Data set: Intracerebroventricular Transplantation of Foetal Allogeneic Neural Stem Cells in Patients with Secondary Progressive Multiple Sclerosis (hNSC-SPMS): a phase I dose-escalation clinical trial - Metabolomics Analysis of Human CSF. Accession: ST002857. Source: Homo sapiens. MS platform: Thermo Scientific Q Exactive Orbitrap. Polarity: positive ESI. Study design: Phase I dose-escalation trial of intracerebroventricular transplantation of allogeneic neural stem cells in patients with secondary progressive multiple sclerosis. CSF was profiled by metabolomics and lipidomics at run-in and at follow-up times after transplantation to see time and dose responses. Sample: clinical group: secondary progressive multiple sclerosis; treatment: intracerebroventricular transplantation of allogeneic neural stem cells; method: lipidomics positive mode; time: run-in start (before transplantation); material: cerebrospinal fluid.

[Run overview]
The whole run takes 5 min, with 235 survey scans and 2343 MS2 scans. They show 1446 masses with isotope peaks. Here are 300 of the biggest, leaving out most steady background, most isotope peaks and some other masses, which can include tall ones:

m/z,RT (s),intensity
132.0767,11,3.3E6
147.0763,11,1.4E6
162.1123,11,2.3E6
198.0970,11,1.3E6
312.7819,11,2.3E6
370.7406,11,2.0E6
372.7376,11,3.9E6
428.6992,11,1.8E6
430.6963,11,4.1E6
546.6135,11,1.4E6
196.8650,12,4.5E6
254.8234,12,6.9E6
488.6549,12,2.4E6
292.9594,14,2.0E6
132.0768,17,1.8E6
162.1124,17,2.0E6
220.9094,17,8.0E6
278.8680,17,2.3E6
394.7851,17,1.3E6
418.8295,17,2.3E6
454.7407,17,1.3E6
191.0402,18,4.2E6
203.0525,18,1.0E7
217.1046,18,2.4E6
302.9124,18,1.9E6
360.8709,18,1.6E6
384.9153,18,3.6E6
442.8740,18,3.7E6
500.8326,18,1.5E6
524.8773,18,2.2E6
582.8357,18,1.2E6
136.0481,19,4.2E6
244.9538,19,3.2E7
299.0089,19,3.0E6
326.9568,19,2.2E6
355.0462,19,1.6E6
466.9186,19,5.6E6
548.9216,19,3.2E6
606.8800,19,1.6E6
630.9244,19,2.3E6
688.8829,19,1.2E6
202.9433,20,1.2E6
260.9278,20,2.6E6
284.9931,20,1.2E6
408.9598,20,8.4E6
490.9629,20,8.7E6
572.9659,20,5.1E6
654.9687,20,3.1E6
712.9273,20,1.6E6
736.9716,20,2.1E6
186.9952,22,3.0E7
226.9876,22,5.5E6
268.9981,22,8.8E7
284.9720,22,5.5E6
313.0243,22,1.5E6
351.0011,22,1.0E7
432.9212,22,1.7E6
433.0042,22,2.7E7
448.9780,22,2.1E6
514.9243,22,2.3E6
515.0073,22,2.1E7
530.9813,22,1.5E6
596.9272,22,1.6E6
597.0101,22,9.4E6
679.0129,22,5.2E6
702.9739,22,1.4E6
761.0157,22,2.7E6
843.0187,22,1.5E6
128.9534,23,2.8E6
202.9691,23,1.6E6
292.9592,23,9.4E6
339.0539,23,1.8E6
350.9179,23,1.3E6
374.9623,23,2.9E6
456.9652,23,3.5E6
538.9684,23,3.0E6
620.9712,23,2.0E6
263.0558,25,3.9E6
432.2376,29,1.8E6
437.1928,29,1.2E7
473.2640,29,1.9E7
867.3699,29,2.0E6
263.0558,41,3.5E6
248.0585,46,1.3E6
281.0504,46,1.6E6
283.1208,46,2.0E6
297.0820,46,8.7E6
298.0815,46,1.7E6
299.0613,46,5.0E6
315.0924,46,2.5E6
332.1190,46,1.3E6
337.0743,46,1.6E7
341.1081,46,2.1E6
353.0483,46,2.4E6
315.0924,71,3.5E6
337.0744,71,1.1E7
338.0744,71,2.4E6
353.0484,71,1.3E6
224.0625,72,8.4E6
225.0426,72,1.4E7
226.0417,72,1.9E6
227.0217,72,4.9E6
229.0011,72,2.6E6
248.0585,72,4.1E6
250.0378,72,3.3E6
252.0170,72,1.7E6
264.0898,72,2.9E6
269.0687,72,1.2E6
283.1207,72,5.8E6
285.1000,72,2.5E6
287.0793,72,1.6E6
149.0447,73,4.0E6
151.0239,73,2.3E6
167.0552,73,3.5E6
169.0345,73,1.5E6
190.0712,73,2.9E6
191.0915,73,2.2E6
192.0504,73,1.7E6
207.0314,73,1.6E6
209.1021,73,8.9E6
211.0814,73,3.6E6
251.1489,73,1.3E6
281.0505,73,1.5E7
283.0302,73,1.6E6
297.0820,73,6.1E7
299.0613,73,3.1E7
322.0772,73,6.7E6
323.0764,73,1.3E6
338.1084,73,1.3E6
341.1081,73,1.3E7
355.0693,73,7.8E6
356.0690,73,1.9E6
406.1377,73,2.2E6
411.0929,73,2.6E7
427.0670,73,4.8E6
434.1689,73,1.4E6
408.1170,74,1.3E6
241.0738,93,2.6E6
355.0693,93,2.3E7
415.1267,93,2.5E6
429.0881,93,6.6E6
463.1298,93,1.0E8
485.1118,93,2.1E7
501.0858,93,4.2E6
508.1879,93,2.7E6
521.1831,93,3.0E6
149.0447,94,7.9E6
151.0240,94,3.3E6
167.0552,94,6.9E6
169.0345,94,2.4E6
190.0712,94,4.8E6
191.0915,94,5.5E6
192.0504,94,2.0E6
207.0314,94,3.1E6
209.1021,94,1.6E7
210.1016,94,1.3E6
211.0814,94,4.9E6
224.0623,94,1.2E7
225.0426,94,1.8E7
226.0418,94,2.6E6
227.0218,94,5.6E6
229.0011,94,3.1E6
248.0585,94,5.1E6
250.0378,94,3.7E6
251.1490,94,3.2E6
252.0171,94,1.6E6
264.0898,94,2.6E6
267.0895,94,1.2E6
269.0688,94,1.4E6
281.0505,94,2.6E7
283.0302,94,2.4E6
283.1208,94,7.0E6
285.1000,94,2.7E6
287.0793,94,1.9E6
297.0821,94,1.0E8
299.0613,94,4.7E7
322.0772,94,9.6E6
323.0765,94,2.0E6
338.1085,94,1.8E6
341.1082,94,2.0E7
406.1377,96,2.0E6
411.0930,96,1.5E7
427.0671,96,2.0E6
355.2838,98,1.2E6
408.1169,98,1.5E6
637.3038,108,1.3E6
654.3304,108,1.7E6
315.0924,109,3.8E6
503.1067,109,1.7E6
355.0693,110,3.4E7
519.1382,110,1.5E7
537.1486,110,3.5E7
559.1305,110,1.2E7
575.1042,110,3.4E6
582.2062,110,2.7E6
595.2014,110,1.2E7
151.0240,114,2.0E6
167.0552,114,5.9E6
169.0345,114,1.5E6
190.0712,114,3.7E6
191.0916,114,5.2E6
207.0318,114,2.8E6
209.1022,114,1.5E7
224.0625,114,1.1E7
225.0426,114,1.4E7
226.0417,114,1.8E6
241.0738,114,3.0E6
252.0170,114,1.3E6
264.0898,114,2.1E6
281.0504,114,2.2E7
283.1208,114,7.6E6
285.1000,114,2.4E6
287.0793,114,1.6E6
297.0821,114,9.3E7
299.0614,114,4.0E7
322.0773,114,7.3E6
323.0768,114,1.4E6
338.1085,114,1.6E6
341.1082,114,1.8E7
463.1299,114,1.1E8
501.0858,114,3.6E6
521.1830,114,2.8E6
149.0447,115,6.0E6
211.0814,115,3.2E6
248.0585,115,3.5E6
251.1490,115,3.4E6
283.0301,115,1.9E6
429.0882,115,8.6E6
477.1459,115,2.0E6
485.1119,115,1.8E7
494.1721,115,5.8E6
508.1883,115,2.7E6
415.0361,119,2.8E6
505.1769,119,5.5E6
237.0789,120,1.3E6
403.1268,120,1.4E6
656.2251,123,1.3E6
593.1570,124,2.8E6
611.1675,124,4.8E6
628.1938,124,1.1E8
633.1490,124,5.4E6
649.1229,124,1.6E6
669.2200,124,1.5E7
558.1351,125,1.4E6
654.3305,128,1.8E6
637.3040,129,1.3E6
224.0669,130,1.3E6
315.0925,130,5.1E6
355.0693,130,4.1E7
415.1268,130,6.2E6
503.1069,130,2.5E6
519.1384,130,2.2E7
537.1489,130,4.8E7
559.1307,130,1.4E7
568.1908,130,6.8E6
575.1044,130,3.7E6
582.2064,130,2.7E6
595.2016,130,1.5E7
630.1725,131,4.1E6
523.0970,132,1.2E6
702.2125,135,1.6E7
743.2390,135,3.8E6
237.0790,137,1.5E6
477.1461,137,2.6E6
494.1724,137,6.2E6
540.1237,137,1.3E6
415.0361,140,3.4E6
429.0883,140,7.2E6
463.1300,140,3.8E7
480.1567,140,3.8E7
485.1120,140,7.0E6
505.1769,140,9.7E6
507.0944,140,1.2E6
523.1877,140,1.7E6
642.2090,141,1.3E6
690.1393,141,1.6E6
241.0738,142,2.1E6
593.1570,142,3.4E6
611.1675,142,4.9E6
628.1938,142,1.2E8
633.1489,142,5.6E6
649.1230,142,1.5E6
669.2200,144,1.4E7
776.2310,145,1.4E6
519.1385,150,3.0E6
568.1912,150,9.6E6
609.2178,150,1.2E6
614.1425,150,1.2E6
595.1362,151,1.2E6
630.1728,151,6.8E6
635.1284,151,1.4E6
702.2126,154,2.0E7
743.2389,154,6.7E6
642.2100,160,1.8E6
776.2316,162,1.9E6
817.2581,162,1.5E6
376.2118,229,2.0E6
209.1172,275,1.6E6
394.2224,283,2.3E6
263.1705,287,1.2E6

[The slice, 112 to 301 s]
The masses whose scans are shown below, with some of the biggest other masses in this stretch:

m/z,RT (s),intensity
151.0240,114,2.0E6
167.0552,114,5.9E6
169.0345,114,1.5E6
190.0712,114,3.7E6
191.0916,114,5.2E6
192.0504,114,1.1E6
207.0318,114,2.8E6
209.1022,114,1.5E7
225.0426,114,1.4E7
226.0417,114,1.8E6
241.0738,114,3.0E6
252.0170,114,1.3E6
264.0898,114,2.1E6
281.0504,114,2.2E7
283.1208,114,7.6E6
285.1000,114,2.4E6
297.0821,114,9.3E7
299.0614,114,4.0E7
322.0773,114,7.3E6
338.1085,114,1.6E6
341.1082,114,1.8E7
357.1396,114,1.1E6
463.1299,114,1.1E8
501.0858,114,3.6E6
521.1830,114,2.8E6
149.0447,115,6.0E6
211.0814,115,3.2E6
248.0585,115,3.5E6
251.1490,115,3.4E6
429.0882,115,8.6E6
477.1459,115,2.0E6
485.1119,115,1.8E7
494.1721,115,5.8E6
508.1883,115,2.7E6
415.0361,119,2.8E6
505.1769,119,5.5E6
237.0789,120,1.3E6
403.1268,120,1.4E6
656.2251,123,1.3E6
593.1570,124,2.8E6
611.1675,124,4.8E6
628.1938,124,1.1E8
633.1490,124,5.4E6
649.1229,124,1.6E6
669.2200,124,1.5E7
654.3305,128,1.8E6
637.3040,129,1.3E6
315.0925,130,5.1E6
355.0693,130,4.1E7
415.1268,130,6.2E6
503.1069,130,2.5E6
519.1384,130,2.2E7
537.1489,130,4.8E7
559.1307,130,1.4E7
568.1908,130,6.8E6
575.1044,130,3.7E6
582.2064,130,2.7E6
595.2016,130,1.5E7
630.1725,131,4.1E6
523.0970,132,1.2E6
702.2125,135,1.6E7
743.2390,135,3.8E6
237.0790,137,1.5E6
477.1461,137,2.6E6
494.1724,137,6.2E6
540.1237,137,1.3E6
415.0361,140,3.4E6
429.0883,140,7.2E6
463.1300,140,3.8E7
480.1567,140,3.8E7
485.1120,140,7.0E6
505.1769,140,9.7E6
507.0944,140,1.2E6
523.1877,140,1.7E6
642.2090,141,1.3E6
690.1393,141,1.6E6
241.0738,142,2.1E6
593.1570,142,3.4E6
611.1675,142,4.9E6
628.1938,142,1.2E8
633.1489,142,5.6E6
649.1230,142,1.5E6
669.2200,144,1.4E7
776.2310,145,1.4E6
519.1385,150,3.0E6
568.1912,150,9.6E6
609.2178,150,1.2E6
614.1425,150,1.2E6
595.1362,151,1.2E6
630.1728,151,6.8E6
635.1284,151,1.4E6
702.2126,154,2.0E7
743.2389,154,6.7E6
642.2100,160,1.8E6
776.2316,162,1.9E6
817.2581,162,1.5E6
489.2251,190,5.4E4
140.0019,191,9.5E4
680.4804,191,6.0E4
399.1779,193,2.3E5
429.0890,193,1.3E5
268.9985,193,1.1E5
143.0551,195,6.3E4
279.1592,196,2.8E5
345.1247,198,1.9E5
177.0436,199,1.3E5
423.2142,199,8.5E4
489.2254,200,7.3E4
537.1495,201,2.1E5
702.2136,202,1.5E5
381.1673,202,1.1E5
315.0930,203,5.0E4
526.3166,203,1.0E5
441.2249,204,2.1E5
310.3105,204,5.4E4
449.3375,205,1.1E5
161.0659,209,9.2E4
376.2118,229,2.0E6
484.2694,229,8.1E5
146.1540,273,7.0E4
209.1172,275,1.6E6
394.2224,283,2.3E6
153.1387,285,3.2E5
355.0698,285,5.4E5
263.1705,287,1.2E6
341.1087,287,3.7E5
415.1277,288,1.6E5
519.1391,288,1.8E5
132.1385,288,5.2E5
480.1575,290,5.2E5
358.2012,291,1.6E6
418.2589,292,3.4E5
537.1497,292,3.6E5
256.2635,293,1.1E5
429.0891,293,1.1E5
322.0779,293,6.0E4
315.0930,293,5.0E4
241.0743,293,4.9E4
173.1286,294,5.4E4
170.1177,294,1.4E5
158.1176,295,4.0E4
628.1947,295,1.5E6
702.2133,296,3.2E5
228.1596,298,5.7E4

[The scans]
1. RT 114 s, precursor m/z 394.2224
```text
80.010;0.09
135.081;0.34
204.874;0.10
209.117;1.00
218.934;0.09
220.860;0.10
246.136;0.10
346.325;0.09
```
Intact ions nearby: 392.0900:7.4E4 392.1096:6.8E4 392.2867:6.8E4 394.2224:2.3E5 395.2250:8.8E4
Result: Likely Bisphenol A bis(2,3-dihydroxypropyl) ether, CC(C)(c1ccc(OCC(O)CO)cc1)c1ccc(OCC(O)CO)cc1 (C21H28O6, [M+NH4]+). Class: Benzene and substituted derivatives.
Peaks: 209.117 C12H17O3+; 135.081 C9H11O+
Possible structures for C21H28O6 [M+NH4]+ (probability): Bisphenol A bis(2,3-dihydroxypropyl) ether, CC(C)(c1ccc(OCC(O)CO)cc1)c1ccc(OCC(O)CO)cc1 85%; not listed 15%

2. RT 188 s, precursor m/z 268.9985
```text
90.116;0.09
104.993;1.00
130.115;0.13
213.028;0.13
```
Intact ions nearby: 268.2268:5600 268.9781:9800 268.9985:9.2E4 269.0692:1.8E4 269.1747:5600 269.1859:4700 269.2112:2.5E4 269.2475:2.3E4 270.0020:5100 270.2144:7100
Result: Likely salt cluster ion: C6H9O6Na4+. A better scan would help confirm this.

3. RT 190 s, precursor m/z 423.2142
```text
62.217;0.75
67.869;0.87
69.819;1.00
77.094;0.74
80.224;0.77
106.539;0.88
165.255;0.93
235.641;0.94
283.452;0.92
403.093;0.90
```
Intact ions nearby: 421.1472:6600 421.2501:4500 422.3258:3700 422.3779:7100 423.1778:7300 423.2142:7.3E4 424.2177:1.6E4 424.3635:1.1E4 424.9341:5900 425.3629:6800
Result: Composition C24H32NaO5+; not identified further. Another ion of the same compound would help confirm this. Some main peaks are unassigned, so the spectrum may be mixed.

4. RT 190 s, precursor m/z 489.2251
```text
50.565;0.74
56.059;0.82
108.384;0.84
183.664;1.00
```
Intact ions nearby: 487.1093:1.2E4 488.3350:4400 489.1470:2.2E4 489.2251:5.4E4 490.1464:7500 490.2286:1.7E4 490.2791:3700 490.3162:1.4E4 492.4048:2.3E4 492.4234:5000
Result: Composition C28H34NaO6+; not identified further. Another ion of the same compound would help confirm this. Some main peaks are unassigned, so the spectrum may be mixed.

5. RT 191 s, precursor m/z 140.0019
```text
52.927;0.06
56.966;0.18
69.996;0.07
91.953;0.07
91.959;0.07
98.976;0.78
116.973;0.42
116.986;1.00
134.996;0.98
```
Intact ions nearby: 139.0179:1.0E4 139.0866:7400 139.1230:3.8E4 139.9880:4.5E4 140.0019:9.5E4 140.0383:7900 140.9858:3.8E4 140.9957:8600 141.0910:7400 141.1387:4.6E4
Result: Likely inorganic or metal-containing ion.

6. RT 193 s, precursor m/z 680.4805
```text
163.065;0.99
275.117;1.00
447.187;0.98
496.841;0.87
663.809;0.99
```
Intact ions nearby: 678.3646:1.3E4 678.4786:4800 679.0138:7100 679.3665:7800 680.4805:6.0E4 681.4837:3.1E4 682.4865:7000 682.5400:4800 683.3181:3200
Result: Composition C42H67NO4P+; not identified further. Another ion of the same compound would help confirm this. Some main peaks are unassigned, so the spectrum may be mixed.

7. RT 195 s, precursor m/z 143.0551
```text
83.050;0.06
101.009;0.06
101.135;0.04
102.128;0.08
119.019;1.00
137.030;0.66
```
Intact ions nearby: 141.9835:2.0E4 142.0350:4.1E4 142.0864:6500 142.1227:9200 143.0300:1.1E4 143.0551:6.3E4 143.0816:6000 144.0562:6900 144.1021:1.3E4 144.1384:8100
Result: Likely magnesium adduct ion: MgC5H11O3+.

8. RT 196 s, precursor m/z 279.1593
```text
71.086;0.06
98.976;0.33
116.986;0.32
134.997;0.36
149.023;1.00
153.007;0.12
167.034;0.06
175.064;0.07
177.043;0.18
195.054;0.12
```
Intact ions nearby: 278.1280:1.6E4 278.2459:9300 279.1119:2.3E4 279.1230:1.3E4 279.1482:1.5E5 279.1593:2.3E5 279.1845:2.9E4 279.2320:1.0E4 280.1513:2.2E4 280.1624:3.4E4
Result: Best ion formula, uncertain: C16H23O4+. The call may need more than this one scan. Some main peaks are unassigned, so the spectrum may be mixed. The spectrum may be mixed.

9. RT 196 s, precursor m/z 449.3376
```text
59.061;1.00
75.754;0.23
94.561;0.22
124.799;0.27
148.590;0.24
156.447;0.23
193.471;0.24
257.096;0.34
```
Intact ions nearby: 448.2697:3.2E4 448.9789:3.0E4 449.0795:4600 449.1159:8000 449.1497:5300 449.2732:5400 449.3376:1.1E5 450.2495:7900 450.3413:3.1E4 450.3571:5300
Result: Best ion formula, uncertain: C26H45N2O4+. A better scan would help confirm this. Some main peaks are unassigned, so the spectrum may be mixed.

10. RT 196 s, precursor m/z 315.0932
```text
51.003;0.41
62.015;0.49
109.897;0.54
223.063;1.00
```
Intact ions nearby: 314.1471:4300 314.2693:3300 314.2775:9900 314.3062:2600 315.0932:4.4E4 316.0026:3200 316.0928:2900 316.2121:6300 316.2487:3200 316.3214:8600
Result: Best ion formula, uncertain: C14H20ClN2O2S+.
Peaks: 223.063 C11H12ClN2O+
Possible structures for C14H21ClN2O3S [M+H-H2O]+ (probability): TLCK, Cc1ccc(S(=O)(=O)NC(CCCCN)C(=O)CCl)cc1 14%; not listed 86%

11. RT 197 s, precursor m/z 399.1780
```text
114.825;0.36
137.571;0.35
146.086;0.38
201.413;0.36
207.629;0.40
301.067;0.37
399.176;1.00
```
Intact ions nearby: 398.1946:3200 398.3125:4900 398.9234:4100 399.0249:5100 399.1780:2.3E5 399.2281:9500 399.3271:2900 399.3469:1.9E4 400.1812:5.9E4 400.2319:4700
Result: Composition C21H28NaO6+; not identified further. Another ion of the same compound would help confirm this. Some main peaks are unassigned, so the spectrum may be mixed.

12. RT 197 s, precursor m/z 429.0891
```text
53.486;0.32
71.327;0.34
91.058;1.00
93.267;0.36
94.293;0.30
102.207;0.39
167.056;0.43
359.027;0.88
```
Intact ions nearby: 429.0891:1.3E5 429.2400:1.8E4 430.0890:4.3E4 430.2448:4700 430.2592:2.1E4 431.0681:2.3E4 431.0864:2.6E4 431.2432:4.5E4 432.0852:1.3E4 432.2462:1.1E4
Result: Likely siloxane background ion. A better scan would help confirm this.

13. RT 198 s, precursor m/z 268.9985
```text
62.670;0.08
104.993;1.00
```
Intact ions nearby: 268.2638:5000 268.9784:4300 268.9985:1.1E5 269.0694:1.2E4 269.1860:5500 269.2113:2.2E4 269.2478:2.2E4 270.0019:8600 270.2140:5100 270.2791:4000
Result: Likely salt cluster ion: C6H9O6Na4+. A better scan would help confirm this.

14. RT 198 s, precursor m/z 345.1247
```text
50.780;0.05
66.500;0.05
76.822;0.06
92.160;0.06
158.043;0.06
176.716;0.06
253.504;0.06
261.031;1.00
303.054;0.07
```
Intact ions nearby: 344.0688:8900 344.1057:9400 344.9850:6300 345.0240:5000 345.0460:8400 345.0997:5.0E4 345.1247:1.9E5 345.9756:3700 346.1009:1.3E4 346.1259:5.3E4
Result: Best ion formula, uncertain: C19H22O4P+.
Peaks: 261.031 C13H10O4P+

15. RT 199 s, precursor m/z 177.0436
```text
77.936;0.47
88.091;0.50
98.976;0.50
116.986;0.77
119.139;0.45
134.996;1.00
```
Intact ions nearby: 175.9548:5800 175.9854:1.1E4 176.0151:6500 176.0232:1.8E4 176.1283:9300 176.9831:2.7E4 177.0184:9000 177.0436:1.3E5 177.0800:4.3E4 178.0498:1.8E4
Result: Likely calcium adduct ion: CaC5H13O4+.

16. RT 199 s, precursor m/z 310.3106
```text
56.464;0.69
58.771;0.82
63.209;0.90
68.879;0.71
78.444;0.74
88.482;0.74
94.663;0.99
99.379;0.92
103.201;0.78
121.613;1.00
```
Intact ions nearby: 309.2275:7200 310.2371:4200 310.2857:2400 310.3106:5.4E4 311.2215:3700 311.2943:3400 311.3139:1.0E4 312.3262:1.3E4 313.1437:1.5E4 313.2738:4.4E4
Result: Best ion formula, uncertain: C20H40NO+. A better scan would help confirm this. Some main peaks are unassigned, so the spectrum may be mixed.

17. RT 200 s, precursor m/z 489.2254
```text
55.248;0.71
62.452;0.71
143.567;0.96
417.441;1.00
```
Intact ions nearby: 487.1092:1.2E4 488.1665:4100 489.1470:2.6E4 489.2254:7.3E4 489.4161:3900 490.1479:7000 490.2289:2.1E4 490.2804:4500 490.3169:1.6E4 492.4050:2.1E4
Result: Composition C28H34NaO6+; not identified further. Another ion of the same compound would help confirm this. Some main peaks are unassigned, so the spectrum may be mixed.

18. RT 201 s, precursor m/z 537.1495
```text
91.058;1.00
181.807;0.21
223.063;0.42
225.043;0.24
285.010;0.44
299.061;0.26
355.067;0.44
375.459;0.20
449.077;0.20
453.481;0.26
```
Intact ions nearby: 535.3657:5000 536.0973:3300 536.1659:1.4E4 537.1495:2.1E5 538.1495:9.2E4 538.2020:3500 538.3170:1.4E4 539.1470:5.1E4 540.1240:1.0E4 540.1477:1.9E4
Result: Likely siloxane background ion.

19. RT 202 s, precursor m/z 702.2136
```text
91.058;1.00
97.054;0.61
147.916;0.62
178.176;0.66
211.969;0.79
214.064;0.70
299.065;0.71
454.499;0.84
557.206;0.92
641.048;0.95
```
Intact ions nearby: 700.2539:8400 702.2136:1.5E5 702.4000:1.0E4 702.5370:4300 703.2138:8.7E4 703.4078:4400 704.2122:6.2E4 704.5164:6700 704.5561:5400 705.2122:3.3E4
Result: Likely siloxane background ion. A better scan would help confirm this.

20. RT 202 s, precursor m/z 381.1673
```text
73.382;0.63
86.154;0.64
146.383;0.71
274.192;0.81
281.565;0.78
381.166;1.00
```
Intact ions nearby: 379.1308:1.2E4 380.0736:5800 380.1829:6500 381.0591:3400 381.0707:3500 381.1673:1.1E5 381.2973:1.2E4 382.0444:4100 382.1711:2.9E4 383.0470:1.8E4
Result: Composition C21H26NaO5+; not identified further. Another ion of the same compound would help confirm this. Some main peaks are unassigned, so the spectrum may be mixed.

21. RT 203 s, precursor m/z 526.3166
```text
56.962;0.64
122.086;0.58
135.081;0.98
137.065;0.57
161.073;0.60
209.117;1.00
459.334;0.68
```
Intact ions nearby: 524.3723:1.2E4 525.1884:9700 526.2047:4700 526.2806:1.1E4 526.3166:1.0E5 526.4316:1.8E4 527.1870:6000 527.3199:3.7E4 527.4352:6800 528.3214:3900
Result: Composition C31H44NO6+; not identified further. A better scan would help confirm this. Some main peaks are unassigned, so the spectrum may be mixed.

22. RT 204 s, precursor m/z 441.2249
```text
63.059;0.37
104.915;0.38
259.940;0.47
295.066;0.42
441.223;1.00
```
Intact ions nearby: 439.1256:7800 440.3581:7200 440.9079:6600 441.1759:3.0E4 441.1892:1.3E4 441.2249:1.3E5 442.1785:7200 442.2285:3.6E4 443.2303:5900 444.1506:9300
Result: Composition C24H34NaO6+; not identified further. Another ion of the same compound would help confirm this. Some main peaks are unassigned, so the spectrum may be mixed.

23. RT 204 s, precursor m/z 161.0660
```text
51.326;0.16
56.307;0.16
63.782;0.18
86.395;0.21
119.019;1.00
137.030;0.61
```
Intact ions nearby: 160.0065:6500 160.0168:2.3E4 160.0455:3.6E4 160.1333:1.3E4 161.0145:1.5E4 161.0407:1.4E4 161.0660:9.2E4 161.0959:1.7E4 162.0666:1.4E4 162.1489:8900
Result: Likely magnesium adduct ion: MgC5H13O4+.

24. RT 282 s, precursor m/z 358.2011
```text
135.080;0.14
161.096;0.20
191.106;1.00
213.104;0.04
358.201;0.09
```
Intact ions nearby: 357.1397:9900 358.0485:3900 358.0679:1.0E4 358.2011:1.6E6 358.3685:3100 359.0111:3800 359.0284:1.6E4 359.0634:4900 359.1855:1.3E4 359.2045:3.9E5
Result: [M+NH4]+ of C21H24O4: Bisphenol A diglycidyl ether, CC(C)(c1ccc(OCC2CO2)cc1)c1ccc(OCC2CO2)cc1.
Peaks: 358.201 precursor; 191.106 C12H15O2+; 161.096 C11H13O+; 135.080 C9H11O+
Possible structures for C21H24O4 [M+NH4]+ (probability): Bisphenol A diglycidyl ether, CC(C)(c1ccc(OCC2CO2)cc1)c1ccc(OCC2CO2)cc1 90%; not listed 10%

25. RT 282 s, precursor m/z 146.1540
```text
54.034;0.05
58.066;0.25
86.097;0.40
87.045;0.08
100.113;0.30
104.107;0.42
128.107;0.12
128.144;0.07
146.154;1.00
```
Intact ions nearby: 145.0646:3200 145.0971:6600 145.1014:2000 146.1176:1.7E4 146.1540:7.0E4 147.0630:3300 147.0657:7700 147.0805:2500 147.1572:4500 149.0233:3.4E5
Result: Likely formula C8H19NO ([M+H]+, ion C8H20NO+).
Peaks: 146.154 precursor; 128.144 C8H18N+; 104.107 C5H14NO+; 100.113 C6H14N+; 86.097 C5H12N+; 58.066 C3H8N+
Possible structures for C8H19NO [M+H]+ (probability): N-ethyl-N-propylpropan-1-amine oxide, CCC[N+]([O-])(CC)CCC 31%; CCCC[N+](C)([O-])CCC (in silico) 6%; not listed 63%

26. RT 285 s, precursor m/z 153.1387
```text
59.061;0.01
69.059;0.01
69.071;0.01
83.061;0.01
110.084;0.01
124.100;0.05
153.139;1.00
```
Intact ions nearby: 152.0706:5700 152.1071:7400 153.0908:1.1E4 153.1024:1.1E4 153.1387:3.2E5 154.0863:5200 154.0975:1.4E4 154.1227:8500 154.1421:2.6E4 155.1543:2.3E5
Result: Best ion formula, uncertain: C9H17N2+.
Peaks: 153.139 precursor; 83.061 C4H7N2+; 69.071 C5H9+; 59.061 C2H7N2+

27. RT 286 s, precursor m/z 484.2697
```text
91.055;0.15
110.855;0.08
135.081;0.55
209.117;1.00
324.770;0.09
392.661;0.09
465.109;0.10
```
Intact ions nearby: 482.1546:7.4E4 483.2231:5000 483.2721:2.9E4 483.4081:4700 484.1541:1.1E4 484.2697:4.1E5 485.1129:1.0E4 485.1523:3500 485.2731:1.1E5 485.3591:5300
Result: Likely formula C28H34O6 ([M+NH4]+, ion C28H38NO6+).
Peaks: 209.117 C12H17O3+; 135.081 C9H11O+; 91.055 C7H7+
Possible structures for C28H34O6 [M+NH4]+ (probability): CC(C)(c1ccc(OCC(O)CO)cc1)c1ccc(OCC(O)COCc2ccccc2)cc1 (in silico) 22%; not listed 78%

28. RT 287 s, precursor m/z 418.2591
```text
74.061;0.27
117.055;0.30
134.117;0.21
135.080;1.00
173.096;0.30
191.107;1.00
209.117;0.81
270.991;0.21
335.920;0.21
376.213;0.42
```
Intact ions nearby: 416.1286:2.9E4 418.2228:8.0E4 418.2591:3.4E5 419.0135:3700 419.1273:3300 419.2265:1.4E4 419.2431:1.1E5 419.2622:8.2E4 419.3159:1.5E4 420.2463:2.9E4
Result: Composition C24H36NO5+; not identified further.
Peaks: 376.213 C21H30NO5+; 209.117 C12H17O3+; 191.107 C12H15O2+; 173.096 C12H13O+; 135.080 C9H11O+; 117.055 C5H9O3+

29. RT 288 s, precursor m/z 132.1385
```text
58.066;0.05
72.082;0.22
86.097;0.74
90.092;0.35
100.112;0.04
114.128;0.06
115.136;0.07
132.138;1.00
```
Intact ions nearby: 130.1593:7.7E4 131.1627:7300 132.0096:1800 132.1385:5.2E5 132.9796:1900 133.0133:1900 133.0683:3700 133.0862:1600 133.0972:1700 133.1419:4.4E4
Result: Composition C7H18NO+; not identified further.
Peaks: 132.138 precursor; 114.128 C7H16N+; 100.112 C6H14N+; 90.092 C4H12NO+; 86.097 C5H12N+; 72.082 C4H10N+; 58.066 C3H8N+

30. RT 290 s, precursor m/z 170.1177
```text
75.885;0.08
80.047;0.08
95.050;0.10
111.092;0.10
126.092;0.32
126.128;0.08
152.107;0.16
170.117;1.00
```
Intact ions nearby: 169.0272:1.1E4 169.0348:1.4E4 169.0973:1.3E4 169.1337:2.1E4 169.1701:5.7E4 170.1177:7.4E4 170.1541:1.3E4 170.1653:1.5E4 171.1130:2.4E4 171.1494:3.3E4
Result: Composition C9H16NO2+; not identified further.
Peaks: 170.117 precursor; 152.107 C9H14NO+; 126.128 C8H16N+; 126.092 C7H12NO+; 95.050 C6H7O+

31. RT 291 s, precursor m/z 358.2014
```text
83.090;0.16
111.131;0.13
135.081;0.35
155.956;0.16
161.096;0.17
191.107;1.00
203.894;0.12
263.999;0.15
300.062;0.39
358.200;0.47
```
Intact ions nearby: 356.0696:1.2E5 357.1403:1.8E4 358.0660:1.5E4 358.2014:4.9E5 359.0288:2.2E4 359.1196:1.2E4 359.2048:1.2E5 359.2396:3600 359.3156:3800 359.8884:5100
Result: [M+NH4]+ of C21H24O4: Bisphenol A diglycidyl ether, CC(C)(c1ccc(OCC2CO2)cc1)c1ccc(OCC2CO2)cc1, or an isomer much like it.
Peaks: 358.200 precursor; 191.107 C12H15O2+; 161.096 C11H13O+; 135.081 C9H11O+
Possible structures for C21H24O4 [M+NH4]+ (probability): Bisphenol A diglycidyl ether, CC(C)(c1ccc(OCC2CO2)cc1)c1ccc(OCC2CO2)cc1 45%; not listed 55%

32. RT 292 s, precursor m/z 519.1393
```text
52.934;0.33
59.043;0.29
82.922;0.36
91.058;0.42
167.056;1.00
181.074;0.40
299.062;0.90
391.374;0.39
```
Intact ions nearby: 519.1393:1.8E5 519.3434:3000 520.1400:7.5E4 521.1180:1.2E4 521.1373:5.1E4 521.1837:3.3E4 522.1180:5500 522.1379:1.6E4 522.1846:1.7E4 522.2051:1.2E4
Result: Likely siloxane background ion. A better scan would help confirm this.

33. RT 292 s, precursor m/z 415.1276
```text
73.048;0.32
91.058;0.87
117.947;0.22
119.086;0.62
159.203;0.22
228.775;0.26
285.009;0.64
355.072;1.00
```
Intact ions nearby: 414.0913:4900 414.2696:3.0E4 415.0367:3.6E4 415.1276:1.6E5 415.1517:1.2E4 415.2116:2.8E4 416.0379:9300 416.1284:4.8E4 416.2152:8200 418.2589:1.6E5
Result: Likely siloxane background ion.

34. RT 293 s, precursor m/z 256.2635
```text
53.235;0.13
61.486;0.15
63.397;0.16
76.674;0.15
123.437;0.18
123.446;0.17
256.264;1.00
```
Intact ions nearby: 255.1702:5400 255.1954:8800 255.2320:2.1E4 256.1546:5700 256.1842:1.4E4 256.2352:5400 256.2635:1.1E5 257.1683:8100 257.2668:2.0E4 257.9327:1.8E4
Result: Composition C16H34NO+; not identified further. A better scan would help confirm this.

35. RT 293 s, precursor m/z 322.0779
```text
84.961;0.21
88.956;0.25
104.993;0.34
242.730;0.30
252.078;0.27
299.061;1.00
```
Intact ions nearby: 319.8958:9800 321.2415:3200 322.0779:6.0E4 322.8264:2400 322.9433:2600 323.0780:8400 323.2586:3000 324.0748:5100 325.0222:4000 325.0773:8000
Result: Likely siloxane background ion. A better scan would help confirm this.

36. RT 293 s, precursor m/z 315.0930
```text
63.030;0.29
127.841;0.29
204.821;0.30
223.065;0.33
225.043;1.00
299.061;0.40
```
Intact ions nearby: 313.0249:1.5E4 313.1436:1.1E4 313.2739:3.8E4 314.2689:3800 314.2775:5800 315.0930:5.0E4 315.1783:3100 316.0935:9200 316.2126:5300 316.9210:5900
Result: Likely siloxane background ion.

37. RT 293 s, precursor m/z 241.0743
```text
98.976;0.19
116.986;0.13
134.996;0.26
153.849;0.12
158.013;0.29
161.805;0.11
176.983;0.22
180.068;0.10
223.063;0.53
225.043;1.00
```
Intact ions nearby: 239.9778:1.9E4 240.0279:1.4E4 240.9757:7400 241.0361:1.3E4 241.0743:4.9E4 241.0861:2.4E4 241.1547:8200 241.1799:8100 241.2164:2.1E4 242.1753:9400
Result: Likely siloxane background ion. The spectrum may be mixed.

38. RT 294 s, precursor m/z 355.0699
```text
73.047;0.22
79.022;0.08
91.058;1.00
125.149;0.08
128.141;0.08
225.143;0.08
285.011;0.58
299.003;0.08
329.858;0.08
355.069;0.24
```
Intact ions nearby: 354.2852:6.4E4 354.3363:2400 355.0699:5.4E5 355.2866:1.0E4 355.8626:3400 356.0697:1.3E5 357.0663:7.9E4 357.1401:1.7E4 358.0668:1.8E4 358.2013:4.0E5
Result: Likely siloxane background ion.

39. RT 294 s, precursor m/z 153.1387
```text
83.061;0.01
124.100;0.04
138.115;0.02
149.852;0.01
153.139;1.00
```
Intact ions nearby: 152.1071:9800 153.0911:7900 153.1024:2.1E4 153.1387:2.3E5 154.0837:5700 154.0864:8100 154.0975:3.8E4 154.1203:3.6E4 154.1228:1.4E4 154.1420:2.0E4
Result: Composition C9H17N2+; not identified further.
Peaks: 153.139 precursor; 83.061 C4H7N2+

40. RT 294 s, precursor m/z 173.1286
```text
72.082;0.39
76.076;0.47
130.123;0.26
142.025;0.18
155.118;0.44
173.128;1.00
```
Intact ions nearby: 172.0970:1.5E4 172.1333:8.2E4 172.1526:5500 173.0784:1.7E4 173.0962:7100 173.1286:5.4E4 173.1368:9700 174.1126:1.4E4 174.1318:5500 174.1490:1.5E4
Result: Best ion formula, uncertain: C8H17N2O2+. The spectrum may be mixed.
Peaks: 173.128 precursor; 155.118 C8H15N2O+; 130.123 C7H16NO+; 76.076 C3H10NO+; 72.082 C4H10N+

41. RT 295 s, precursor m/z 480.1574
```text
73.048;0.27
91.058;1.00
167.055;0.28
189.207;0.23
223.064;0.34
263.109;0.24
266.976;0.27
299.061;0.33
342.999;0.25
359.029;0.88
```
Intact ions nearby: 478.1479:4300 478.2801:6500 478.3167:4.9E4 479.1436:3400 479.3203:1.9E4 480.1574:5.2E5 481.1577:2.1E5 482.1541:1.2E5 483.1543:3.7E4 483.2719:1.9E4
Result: Likely siloxane background ion.

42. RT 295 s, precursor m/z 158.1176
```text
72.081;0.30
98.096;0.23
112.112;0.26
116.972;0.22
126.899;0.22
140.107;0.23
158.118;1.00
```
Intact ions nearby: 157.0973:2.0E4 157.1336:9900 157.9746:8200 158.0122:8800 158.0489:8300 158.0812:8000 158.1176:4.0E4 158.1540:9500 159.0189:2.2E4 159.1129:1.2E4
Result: Likely formula C8H15NO2 ([M+H]+, ion C8H16NO2+). The spectrum may be mixed.
Peaks: 158.118 precursor; 140.107 C8H14NO+; 112.112 C7H14N+; 98.096 C6H12N+; 72.081 C4H10N+

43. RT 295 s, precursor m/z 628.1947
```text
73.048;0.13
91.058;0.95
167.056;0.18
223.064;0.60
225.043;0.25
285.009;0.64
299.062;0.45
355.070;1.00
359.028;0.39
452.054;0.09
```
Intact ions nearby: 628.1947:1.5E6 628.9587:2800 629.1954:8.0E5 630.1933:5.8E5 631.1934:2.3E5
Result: Likely siloxane background ion.

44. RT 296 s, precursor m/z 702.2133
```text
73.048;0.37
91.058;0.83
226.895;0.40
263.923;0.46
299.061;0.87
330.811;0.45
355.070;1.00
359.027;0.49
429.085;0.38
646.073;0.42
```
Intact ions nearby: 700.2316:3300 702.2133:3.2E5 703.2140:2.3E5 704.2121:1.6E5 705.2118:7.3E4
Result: Likely siloxane background ion. A better scan would help confirm this.

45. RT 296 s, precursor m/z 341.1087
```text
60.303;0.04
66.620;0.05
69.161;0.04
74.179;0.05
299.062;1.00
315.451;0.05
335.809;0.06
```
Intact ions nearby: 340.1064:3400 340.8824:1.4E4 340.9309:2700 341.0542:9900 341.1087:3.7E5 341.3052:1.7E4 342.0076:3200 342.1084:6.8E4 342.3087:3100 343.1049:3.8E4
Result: Likely siloxane background ion. A better scan would help confirm this.

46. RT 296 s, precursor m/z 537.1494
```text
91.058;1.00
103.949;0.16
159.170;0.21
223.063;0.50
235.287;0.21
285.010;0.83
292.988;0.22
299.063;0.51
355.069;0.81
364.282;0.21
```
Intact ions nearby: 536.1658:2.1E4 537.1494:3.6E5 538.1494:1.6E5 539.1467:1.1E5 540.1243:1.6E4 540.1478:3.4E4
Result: Likely siloxane background ion.

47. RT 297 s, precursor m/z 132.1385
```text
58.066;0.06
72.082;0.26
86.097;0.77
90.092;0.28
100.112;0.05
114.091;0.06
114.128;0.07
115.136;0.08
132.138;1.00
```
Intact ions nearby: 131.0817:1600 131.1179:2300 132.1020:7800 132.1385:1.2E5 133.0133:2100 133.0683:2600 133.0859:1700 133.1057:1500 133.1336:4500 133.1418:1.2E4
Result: Composition C7H18NO+; not identified further.
Peaks: 132.138 precursor; 114.128 C7H16N+; 100.112 C6H14N+; 90.092 C4H12NO+; 86.097 C5H12N+; 72.082 C4H10N+; 58.066 C3H8N+

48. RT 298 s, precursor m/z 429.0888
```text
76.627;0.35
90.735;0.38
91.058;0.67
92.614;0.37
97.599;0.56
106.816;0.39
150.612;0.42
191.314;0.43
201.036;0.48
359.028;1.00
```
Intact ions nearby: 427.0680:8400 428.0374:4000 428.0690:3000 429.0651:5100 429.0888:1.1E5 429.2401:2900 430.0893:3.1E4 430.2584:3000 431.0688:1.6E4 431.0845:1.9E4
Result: Likely siloxane background ion. A better scan would help confirm this.

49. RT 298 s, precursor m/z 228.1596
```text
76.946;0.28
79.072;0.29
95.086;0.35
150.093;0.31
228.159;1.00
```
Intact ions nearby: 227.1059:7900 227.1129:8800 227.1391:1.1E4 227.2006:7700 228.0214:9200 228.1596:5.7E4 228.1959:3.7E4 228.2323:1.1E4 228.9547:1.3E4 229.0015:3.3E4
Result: Best ion formula, uncertain: C12H22NO3+. The spectrum may be mixed.

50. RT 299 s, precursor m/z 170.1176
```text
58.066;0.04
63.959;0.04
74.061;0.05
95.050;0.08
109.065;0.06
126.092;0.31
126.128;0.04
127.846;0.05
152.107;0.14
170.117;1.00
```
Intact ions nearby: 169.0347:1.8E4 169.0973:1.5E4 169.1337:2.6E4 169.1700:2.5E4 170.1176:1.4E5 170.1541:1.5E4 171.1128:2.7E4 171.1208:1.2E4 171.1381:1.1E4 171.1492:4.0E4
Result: Composition C9H16NO2+; not identified further.
Peaks: 170.117 precursor; 152.107 C9H14NO+; 126.128 C8H16N+; 126.092 C7H12NO+; 109.065 C7H9O+; 95.050 C6H7O+; 74.061 C3H8NO+; 58.066 C3H8N+

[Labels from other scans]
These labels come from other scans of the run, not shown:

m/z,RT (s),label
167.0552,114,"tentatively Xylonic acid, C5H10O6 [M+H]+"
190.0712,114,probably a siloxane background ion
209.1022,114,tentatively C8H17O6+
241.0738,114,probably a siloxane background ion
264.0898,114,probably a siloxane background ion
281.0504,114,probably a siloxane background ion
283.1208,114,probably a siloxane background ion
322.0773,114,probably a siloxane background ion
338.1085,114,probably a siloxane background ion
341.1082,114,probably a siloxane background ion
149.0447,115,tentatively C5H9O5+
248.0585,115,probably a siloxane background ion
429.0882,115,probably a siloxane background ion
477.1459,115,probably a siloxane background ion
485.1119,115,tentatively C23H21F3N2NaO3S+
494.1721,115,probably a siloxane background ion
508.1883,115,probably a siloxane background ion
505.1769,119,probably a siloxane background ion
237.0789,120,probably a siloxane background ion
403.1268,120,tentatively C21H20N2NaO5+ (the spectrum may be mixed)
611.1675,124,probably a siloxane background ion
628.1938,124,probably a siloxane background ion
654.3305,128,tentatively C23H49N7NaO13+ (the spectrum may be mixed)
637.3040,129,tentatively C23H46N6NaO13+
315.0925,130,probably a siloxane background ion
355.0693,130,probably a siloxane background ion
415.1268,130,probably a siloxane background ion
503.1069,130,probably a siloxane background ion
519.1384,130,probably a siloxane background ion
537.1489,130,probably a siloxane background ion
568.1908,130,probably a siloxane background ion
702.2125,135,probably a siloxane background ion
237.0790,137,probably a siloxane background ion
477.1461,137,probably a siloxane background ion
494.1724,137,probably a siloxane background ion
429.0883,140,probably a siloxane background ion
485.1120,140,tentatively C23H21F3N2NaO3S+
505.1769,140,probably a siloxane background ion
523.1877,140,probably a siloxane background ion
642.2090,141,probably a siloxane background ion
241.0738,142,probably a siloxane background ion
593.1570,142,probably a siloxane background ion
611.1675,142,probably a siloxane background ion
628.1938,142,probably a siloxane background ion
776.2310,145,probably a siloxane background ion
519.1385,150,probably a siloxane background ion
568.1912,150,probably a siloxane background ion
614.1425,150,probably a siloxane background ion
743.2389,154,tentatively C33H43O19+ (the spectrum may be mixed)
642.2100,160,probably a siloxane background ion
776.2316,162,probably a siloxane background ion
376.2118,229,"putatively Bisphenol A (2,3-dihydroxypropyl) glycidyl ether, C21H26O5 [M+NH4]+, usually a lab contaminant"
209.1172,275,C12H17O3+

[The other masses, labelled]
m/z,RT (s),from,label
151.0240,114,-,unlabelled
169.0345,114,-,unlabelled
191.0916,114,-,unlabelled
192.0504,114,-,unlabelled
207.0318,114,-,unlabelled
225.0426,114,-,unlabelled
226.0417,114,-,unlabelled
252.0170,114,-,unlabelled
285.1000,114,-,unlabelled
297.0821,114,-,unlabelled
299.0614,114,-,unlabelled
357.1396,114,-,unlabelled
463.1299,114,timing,probably [M+H]+ of the molecule that gives 485.1119 (tentatively C23H21F3N2O3S)
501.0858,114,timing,probably [M+K]+ of the molecule that gives 485.1119 (tentatively C23H21F3N2O3S)
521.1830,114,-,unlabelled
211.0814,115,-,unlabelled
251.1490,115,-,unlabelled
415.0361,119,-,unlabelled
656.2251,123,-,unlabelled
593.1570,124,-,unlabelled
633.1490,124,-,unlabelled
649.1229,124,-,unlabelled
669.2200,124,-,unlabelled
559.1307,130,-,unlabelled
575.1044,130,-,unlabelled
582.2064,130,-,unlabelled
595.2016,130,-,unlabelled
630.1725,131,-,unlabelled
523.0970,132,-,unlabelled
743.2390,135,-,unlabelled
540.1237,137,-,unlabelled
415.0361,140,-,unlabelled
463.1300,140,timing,probably [M+H]+ of the molecule that gives 485.1120 (tentatively C23H21F3N2O3S)
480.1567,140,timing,probably [M+NH4]+ of the molecule that gives 485.1120 (tentatively C23H21F3N2O3S)
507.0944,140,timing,probably [M+2Na-H]+ of the molecule that gives 485.1120 (tentatively C23H21F3N2O3S)
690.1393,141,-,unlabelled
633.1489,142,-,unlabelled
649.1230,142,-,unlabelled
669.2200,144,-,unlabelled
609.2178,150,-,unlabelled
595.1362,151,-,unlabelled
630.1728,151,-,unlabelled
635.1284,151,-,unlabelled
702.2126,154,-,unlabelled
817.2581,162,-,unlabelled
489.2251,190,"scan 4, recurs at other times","probably C28H34NaO6+ (the spectrum may be mixed) (perhaps background, or a peak's tail)"
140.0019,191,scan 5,probably an inorganic or metal-containing ion
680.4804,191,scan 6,probably C42H67NO4P+ (the spectrum may be mixed)
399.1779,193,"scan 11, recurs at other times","probably C21H28NaO6+ (the spectrum may be mixed) (perhaps background, or a peak's tail)"
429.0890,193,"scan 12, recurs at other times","probably a siloxane background ion (perhaps background, or a peak's tail)"
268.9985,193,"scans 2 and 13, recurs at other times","probably a salt cluster ion (perhaps background, or a peak's tail)"
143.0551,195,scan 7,probably a magnesium adduct ion
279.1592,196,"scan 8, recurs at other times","tentatively C16H23O4+ (the spectrum may be mixed) (perhaps background, or a peak's tail)"
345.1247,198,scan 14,tentatively C19H22O4P+
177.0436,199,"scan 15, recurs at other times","probably a calcium adduct ion (perhaps background, or a peak's tail)"
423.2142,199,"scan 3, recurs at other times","probably C24H32NaO5+ (the spectrum may be mixed) (perhaps background, or a peak's tail)"
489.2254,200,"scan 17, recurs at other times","probably C28H34NaO6+ (the spectrum may be mixed) (perhaps background, or a peak's tail)"
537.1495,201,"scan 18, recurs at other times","probably a siloxane background ion (perhaps background, or a peak's tail)"
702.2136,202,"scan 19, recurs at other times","probably a siloxane background ion (perhaps background, or a peak's tail)"
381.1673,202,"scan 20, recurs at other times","probably C21H26NaO5+ (the spectrum may be mixed) (perhaps background, or a peak's tail)"
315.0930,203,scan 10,tentatively C14H20ClN2O2S+
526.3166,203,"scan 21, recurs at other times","probably C31H44NO6+ (the spectrum may be mixed) (perhaps background, or a peak's tail)"
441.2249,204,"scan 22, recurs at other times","probably C24H34NaO6+ (the spectrum may be mixed) (perhaps background, or a peak's tail)"
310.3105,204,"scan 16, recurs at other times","tentatively C20H40NO+ (the spectrum may be mixed) (perhaps background, or a peak's tail)"
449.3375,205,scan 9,tentatively C26H45N2O4+ (the spectrum may be mixed)
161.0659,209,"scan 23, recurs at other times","probably a magnesium adduct ion (perhaps background, or a peak's tail)"
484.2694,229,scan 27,probably C28H34O6 [M+NH4]+
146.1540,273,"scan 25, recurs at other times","probably C8H19NO [M+H]+ (perhaps background, or a peak's tail)"
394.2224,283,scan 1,"likely Bisphenol A bis(2,3-dihydroxypropyl) ether, C21H28O6 [M+NH4]+, usually a lab contaminant"
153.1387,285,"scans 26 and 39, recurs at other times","tentatively C9H17N2+ (perhaps background, or a peak's tail)"
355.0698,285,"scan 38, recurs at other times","probably a siloxane background ion (perhaps background, or a peak's tail)"
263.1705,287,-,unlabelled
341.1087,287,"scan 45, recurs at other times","probably a siloxane background ion (perhaps background, or a peak's tail)"
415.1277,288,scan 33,probably a siloxane background ion
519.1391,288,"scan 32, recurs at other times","probably a siloxane background ion (perhaps background, or a peak's tail)"
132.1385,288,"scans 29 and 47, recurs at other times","C7H18NO+ (perhaps background, or a peak's tail)"
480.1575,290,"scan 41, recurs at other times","probably a siloxane background ion (perhaps background, or a peak's tail)"
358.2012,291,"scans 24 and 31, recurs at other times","Bisphenol A diglycidyl ether, C21H24O4 [M+NH4]+, usually a lab contaminant (perhaps background, or a peak's tail)"
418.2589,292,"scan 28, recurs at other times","C24H36NO5+ (perhaps background, or a peak's tail)"
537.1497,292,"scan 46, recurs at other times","probably a siloxane background ion (perhaps background, or a peak's tail)"
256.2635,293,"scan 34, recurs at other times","probably C16H34NO+ (perhaps background, or a peak's tail)"
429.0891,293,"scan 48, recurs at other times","probably a siloxane background ion (perhaps background, or a peak's tail)"
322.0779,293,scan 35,probably a siloxane background ion
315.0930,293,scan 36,probably a siloxane background ion
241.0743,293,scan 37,probably a siloxane background ion
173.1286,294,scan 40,tentatively C8H17N2O2+ (the spectrum may be mixed)
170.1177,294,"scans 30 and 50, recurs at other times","C9H16NO2+ (perhaps background, or a peak's tail)"
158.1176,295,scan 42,probably C8H15NO2 [M+H]+ (the spectrum may be mixed)
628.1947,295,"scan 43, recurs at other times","probably a siloxane background ion (perhaps background, or a peak's tail)"
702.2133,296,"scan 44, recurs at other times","probably a siloxane background ion (perhaps background, or a peak's tail)"
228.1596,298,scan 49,tentatively C12H22NO3+ (the spectrum may be mixed)

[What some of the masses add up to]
- At 115 s, 3 masses probably come from one molecule, C23H21F3N2O3S: 485.1119 [M+Na]+, 463.1299 [M+H]+ and 501.0858 [M+K]+.
- At 140 s, 4 masses probably come from one molecule, C23H21F3N2O3S: 485.1120 [M+Na]+, 463.1300 [M+H]+, 480.1567 [M+NH4]+ and 507.0944 [M+2Na-H]+.